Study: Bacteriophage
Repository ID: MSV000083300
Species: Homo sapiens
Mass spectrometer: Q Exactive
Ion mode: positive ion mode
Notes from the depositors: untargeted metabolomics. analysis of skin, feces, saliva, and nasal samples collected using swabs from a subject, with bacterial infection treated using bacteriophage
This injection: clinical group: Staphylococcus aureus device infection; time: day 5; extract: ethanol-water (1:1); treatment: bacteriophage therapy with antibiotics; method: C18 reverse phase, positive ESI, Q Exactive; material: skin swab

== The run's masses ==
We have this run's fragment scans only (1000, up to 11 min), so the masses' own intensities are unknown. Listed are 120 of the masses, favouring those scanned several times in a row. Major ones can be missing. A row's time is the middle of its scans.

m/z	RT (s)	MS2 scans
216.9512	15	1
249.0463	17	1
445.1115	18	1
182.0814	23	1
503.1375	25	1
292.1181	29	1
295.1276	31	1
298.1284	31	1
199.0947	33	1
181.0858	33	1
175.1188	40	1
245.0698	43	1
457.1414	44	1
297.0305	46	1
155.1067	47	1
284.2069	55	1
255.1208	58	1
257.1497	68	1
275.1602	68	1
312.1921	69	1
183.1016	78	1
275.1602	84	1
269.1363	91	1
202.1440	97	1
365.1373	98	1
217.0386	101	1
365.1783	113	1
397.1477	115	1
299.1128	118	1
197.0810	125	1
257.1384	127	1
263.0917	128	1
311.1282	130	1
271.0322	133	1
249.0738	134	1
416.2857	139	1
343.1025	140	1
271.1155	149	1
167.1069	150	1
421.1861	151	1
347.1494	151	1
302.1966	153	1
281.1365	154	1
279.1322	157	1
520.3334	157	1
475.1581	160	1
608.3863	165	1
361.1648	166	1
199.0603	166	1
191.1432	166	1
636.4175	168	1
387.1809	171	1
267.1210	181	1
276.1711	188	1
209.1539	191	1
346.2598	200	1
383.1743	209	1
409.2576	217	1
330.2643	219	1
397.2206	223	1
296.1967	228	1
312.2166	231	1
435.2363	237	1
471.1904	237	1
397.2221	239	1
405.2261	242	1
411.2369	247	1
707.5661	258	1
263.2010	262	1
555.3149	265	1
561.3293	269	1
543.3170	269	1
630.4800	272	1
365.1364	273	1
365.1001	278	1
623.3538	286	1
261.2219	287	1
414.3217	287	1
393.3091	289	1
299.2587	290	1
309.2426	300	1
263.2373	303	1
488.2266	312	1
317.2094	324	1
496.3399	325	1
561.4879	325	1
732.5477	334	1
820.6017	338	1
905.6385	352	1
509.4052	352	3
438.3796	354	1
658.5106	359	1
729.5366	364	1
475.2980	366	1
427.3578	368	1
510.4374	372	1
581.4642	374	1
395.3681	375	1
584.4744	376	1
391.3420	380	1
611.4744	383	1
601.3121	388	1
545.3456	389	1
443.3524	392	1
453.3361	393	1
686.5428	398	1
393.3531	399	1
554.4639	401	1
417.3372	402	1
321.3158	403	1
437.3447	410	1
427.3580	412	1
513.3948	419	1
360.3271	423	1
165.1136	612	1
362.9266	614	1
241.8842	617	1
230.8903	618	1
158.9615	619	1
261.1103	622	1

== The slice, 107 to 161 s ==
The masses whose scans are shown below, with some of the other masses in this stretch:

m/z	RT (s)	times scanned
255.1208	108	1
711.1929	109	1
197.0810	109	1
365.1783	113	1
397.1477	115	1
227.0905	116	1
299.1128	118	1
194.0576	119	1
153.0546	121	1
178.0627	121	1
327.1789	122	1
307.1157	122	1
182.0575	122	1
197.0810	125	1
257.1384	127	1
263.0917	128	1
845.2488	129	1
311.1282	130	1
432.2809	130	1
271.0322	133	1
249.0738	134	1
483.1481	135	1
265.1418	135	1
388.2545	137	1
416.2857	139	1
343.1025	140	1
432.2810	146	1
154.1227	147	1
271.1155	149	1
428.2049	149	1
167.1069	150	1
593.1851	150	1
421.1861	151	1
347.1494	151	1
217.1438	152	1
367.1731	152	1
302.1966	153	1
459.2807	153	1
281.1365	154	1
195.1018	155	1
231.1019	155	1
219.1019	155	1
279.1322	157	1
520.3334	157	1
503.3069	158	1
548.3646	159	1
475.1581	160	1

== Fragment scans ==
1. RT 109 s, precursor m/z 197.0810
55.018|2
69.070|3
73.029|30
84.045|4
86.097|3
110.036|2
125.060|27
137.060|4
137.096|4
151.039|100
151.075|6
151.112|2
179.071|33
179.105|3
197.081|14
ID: [M+H]+ of C10H12O4; best candidate, uncertain: beta-Hydroxypropiovanillone, COc1cc(C(=O)CCO)ccc1O. Likely class: Organooxygen compounds.
Chance of each structure for C10H12O4 [M+H]+:
- beta-Hydroxypropiovanillone, COc1cc(C(=O)CCO)ccc1O (0.56)
- 3-hydroxy-1-(3-hydroxy-4-methoxyphenyl)propan-1-one, COc1ccc(C(=O)CCO)cc1O (0.03)
- something else (0.41)
Annotated peaks:
- 73.029 = C3H5O2+
- 125.060 = C7H9O2+ loss of C3H4O2
- 151.039 = C8H7O3+ loss of C2H6O
- 151.075 = C9H11O2+ loss of CH2O2
- 179.071 = C10H11O3+ loss of H2O
- 197.081 = precursor

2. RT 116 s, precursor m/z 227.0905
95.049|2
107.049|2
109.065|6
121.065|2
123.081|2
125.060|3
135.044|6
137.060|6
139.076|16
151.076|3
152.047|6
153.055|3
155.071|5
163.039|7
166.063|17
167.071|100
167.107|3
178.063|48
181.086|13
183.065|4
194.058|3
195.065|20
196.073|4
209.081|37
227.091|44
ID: C11H15O5+; most likely C11H14O5 as [M+H]+. No structure assigned.
Annotated peaks:
- 109.065 = C7H9O+
- 135.044 = C8H7O2+ loss of C3H8O3
- 137.060 = C8H9O2+ loss of C3H6O3
- 139.076 = C8H11O2+ loss of C3H4O3
- 155.071 = C8H11O3+ loss of C3H4O2
- 163.039 = C9H7O3+
- 166.063 = C9H10O3+•
- 167.071 = C9H11O3+ loss of C2H4O2
- 178.063 = C10H10O3+•
- 181.086 = C10H13O3+ loss of CH2O2
- 183.065 = C9H11O4+ loss of C2H4O
- 195.065 = C10H11O4+ loss of CH4O
- 209.081 = C11H13O4+ loss of H2O
- 227.091 = precursor

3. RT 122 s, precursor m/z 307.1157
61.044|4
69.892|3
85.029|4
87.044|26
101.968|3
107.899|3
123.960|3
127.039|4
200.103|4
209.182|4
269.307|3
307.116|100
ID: Best ion formula, uncertain: C14H20NaO6+. A better scan would help confirm this.
Annotated peaks:
- 85.029 = C4H5O2+
- 87.044 = C4H7O2+
- 127.039 = C6H7O3+
- 307.116 = precursor

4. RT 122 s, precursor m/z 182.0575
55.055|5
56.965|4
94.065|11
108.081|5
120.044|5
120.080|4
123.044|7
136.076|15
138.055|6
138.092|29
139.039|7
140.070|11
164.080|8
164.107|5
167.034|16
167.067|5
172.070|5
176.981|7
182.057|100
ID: By mass alone: 94.065 C6H8N+, 55.055 C4H7+.

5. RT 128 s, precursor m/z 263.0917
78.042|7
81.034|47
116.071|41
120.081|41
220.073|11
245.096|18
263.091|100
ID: By mass alone: 120.081 C8H10N+, 116.071 C5H10NO2+, 81.034 C5H5O+. Commonly read as 120.081 (phenylalanine immonium), though other structures fit.

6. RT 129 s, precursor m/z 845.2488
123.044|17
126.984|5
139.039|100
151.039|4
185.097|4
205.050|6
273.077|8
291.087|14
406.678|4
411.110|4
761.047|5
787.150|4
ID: By mass alone: 139.039 C7H7O3+, 123.044 C7H7O2+.

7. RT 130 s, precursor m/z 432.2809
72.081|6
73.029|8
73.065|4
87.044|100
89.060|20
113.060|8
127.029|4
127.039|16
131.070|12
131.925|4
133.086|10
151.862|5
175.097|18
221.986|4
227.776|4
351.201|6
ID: Likely Nonaethylene glycol, OCCOCCOCCOCCOCCOCCOCCOCCOCCO (C18H38O10, [M+NH4]+). Likely class: Organooxygen compounds.
Chance of each structure for C18H38O10 [M+NH4]+:
- Nonaethylene glycol, OCCOCCOCCOCCOCCOCCOCCOCCOCCO (0.76)
- something else (0.24)
Annotated peaks:
- 73.029 = C3H5O2+
- 73.065 = C4H9O+
- 87.044 = C4H7O2+
- 89.060 = C4H9O2+ (piece *CCOCCO)
- 113.060 = C6H9O2+
- 127.039 = C6H7O3+
- 131.070 = C6H11O3+
- 133.086 = C6H13O3+ (piece *CCOCCOCCO)
- 175.097 = C8H15O4+
- 351.201 = C16H31O8+

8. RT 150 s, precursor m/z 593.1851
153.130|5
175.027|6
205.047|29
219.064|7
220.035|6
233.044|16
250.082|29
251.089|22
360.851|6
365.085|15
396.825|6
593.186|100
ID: C26H34NaO14+; most likely C26H34O14 as [M+Na]+. No structure assigned.
Chance of each structure for C26H34O14 [M+Na]+:
- COc1cc(C(=O)OCC2OC(Oc3c(OC)cc(CC(O)CO)cc3OC)C(O)C(O)C2O)cc(OC)c1O (in silico) (0.11)
- something else (0.89)
Annotated peaks:
- 205.047 = C9H10NaO4+
- 219.064 = C10H12NaO4+
- 220.035 = C9H9NaO5+•
- 250.082 = C11H15NaO5+•
- 251.089 = C11H16NaO5+
- 365.085 = C15H18NaO9+
- 593.186 = precursor

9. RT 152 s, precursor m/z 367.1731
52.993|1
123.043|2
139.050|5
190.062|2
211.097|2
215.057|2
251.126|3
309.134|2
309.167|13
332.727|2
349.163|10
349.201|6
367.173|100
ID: C17H28NaO7+; most likely C17H28O7 as [M+Na]+. No structure assigned.
Chance of each structure for C17H28O7 [M+Na]+:
- Monic acid A, CC(=CC(=O)O)CC1OCC(CC2OC2C(C)C(C)O)C(O)C1O (0.06)
- CC(=CC(=O)O)C(O)C1OCC(CC=CC(C)C(C)O)C(O)C1O (0.05)
- something else (0.89)
Annotated peaks:
- 123.043 = C5H8NaO2+
- 211.097 = C11H15O4+
- 251.126 = C12H20NaO4+
- 309.167 = C15H26NaO5+ loss of C2H2O2
- 349.163 = C17H26NaO6+ loss of H2O
- 367.173 = precursor

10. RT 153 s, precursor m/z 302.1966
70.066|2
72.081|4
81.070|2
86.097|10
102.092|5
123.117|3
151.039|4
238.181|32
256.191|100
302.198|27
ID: C15H28NO5+; most likely C15H27NO5 as [M+H]+. No structure assigned.
Annotated peaks:
- 86.097 = C5H12N+
- 102.092 = C5H12NO+
- 238.181 = C14H24NO2+ loss of CH2O2 + H2O
- 256.191 = C14H26NO3+ loss of CH2O2
- 302.198 = precursor

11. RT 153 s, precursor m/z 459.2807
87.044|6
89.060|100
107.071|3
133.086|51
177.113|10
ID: C20H42O11, seen as [M+H]+; assigned to decaethylene glycol, OCCOCCOCCOCCOCCOCCOCCOCCOCCOCCO. Likely class: Organooxygen compounds.
Chance of each structure for C20H42O11 [M+H]+:
- decaethylene glycol, OCCOCCOCCOCCOCCOCCOCCOCCOCCOCCO (0.92)
- something else (0.08)
Annotated peaks:
- 87.044 = C4H7O2+
- 89.060 = C4H9O2+ (piece *CCOCCO)
- 133.086 = C6H13O3+ (piece *CCOCCOCCO)
- 177.113 = C8H17O4+ (piece *CCOCCOCCOCCO)

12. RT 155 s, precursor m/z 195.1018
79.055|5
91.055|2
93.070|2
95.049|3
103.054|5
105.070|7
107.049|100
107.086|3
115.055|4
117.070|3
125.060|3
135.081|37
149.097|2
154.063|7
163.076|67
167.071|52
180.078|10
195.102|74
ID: Composition C11H15O3+; not identified further.
Chance of each structure for C11H14O3 [M+H]+:
- 2,6-Dimethoxy-4-(1-propenyl)phenol, CC=Cc1cc(OC)c(O)c(OC)c1 (0.16)
- something else (0.84)
Annotated peaks:
- 79.055 = C6H7+
- 103.054 = C8H7+ loss of C3H8O3
- 105.070 = C8H9+ loss of C3H6O3
- 107.049 = C7H7O+ loss of C4H8O2
- 135.081 = C9H11O+ loss of C2H4O2
- 163.076 = C10H11O2+ loss of CH4O
- 167.071 = C9H11O3+ loss of C2H4
- 180.078 = C10H12O3+•
- 195.102 = precursor

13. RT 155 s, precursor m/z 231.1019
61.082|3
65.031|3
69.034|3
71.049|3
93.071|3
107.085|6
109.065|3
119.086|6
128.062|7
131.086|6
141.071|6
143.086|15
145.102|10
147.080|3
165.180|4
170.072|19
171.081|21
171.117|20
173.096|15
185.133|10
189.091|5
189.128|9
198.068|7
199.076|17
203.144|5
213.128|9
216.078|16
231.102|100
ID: C14H15O3+; most likely C14H14O3 as [M+H]+. No structure assigned.
Chance of each structure for C14H14O3 [M+H]+:
- Aucuparin, COc1cc(-c2ccccc2)cc(OC)c1O (0.40)
- something else (0.60)
Annotated peaks:
- 69.034 = C4H5O+
- 71.049 = C4H7O+
- 93.071 = C7H9+
- 107.085 = C8H11+
- 109.065 = C7H9O+
- 119.086 = C9H11+
- 128.062 = C10H8+•
- 131.086 = C10H11+
- 141.071 = C11H9+ loss of C3H6O3
- 143.086 = C11H11+ loss of C3H4O3
- 145.102 = C11H13+ loss of C3H2O3
- 147.080 = C10H11O+ loss of C4H4O2
- 170.072 = C12H10O+•
- 171.081 = C12H11O+ loss of C2H4O2
- 173.096 = C12H13O+ loss of C2H2O2
- 189.091 = C12H13O2+ loss of C2H2O
- 198.068 = C13H10O2+•
- 199.076 = C13H11O2+ loss of CH4O
- 216.078 = C13H12O3+•
- 231.102 = precursor

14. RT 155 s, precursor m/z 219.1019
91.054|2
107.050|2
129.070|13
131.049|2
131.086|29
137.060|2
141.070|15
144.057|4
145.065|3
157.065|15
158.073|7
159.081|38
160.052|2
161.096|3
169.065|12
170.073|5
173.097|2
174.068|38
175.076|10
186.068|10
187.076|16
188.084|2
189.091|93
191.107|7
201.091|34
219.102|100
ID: Composition C13H15O3+; not identified further.
Annotated peaks:
- 129.070 = C10H9+ loss of C3H6O3
- 131.086 = C10H11+ loss of C3H4O3
- 141.070 = C11H9+ loss of C2H6O3
- 157.065 = C11H9O+ loss of C2H6O2
- 159.081 = C11H11O+ loss of C2H4O2
- 169.065 = C12H9O+
- 174.068 = C11H10O2+•
- 175.076 = C11H11O2+ loss of C2H4O
- 186.068 = C12H10O2+•
- 187.076 = C12H11O2+ loss of CH4O
- 189.091 = C12H13O2+ loss of CH2O
- 191.107 = C12H15O2+ loss of CO
- 201.091 = C13H13O2+ loss of H2O
- 219.102 = precursor

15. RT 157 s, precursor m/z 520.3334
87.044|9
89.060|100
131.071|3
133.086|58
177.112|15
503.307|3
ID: C22H46O12, seen as [M+NH4]+. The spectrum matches undecaethylene glycol, OCCOCCOCCOCCOCCOCCOCCOCCOCCOCCOCCO (MSI level 2). Belongs to Organic oxygen compounds / Organooxygen compounds.
Annotated peaks:
- 87.044 = C4H7O2+
- 89.060 = C4H9O2+ (piece *CCOCCO)
- 131.071 = C6H11O3+
- 133.086 = C6H13O3+ (piece *CCOCCOCCO)
- 177.112 = C8H17O4+ (piece *CCOCCOCCOCCO)
- 503.307 = C22H47O12+ loss of NH3

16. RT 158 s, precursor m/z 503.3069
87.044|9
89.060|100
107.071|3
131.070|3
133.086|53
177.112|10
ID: Elutes with scan 15, and the two masses fit one molecule, C22H46O12, as [M+NH4]+ there and [M+H]+ here. [M+H]+, C22H46O12, OCCOCCOCCOCCOCCOCCOCCOCCOCCOCCOCCO, undecaethylene glycol [level 2]. Belongs to Organic oxygen compounds / Organooxygen compounds.
Annotated peaks:
- 87.044 = C4H7O2+
- 89.060 = C4H9O2+ (piece *CCOCCO)
- 107.071 = C4H11O3+ (piece *OCCOCCO)
- 131.070 = C6H11O3+
- 133.086 = C6H13O3+ (piece *CCOCCOCCO)
- 177.112 = C8H17O4+ (piece *CCOCCOCCOCCO)

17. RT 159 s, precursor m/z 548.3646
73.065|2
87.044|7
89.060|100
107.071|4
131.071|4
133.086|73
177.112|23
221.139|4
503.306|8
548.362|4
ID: C24H54NO12+; most likely C24H50O12 as [M+NH4]+. No structure assigned. Likely class: Organooxygen compounds.
Chance of each structure for C24H50O12 [M+NH4]+:
- CCOCCOCCOCCOCCOCCOCCOCCOCCOCCOCCOCCO (in silico) (0.13)
- something else (0.87)
Annotated peaks:
- 87.044 = C4H7O2+
- 89.060 = C4H9O2+
- 133.086 = C6H13O3+
- 177.112 = C8H17O4+
- 221.139 = C10H21O5+
- 503.306 = C22H47O12+ loss of C2H7N
- 548.362 = precursor

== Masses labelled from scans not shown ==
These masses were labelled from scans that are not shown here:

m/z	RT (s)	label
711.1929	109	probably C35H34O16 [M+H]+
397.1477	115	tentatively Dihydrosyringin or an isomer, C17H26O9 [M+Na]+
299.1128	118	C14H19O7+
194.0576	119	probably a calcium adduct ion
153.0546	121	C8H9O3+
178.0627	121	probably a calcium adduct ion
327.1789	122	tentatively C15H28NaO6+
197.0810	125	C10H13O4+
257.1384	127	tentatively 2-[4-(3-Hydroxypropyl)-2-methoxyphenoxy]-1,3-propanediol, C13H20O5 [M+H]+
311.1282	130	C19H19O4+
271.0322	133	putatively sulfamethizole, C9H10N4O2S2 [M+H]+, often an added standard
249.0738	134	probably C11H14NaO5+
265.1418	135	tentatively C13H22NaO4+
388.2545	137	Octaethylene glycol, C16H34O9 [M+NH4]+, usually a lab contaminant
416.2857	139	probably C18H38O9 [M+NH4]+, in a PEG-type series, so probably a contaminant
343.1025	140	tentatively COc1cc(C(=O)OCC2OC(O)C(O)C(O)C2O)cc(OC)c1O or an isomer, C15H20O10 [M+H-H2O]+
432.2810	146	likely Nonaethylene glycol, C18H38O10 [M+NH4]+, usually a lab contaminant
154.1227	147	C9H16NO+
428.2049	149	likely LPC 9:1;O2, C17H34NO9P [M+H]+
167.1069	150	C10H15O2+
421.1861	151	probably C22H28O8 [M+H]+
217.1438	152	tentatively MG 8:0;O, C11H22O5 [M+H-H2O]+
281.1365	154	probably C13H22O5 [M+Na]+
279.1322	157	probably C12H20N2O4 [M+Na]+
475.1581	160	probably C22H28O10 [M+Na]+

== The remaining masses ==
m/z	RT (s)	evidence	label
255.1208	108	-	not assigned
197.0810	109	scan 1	tentatively beta-Hydroxypropiovanillone, C10H12O4 [M+H]+
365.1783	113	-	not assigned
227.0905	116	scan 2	probably C11H14O5 [M+H]+
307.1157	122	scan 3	tentatively C14H20NaO6+
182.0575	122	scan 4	not assigned
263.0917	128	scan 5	not assigned
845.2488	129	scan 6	not assigned
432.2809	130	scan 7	likely Nonaethylene glycol, C18H38O10 [M+NH4]+, usually a lab contaminant
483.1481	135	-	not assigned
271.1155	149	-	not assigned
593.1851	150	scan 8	probably C26H34O14 [M+Na]+
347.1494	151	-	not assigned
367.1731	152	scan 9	probably C17H28O7 [M+Na]+
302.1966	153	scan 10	probably C15H27NO5 [M+H]+
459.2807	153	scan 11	decaethylene glycol, C20H42O11 [M+H]+, usually a lab contaminant
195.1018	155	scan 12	C11H15O3+
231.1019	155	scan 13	probably C14H14O3 [M+H]+
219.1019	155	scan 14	C13H15O3+
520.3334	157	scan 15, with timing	probably [M+NH4]+ of the molecule that gives 503.3069 (putatively undecaethylene glycol), usually a lab contaminant
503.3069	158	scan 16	putatively undecaethylene glycol, C22H46O12 [M+H]+, usually a lab contaminant
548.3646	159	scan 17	probably C24H50O12 [M+NH4]+, in a PEG-type series, so probably a contaminant

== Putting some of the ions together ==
- At 158 s, 2 masses probably come from one molecule, putatively undecaethylene glycol (C22H46O12), usually a lab contaminant: 503.3069 [M+H]+ and 520.3334 [M+NH4]+.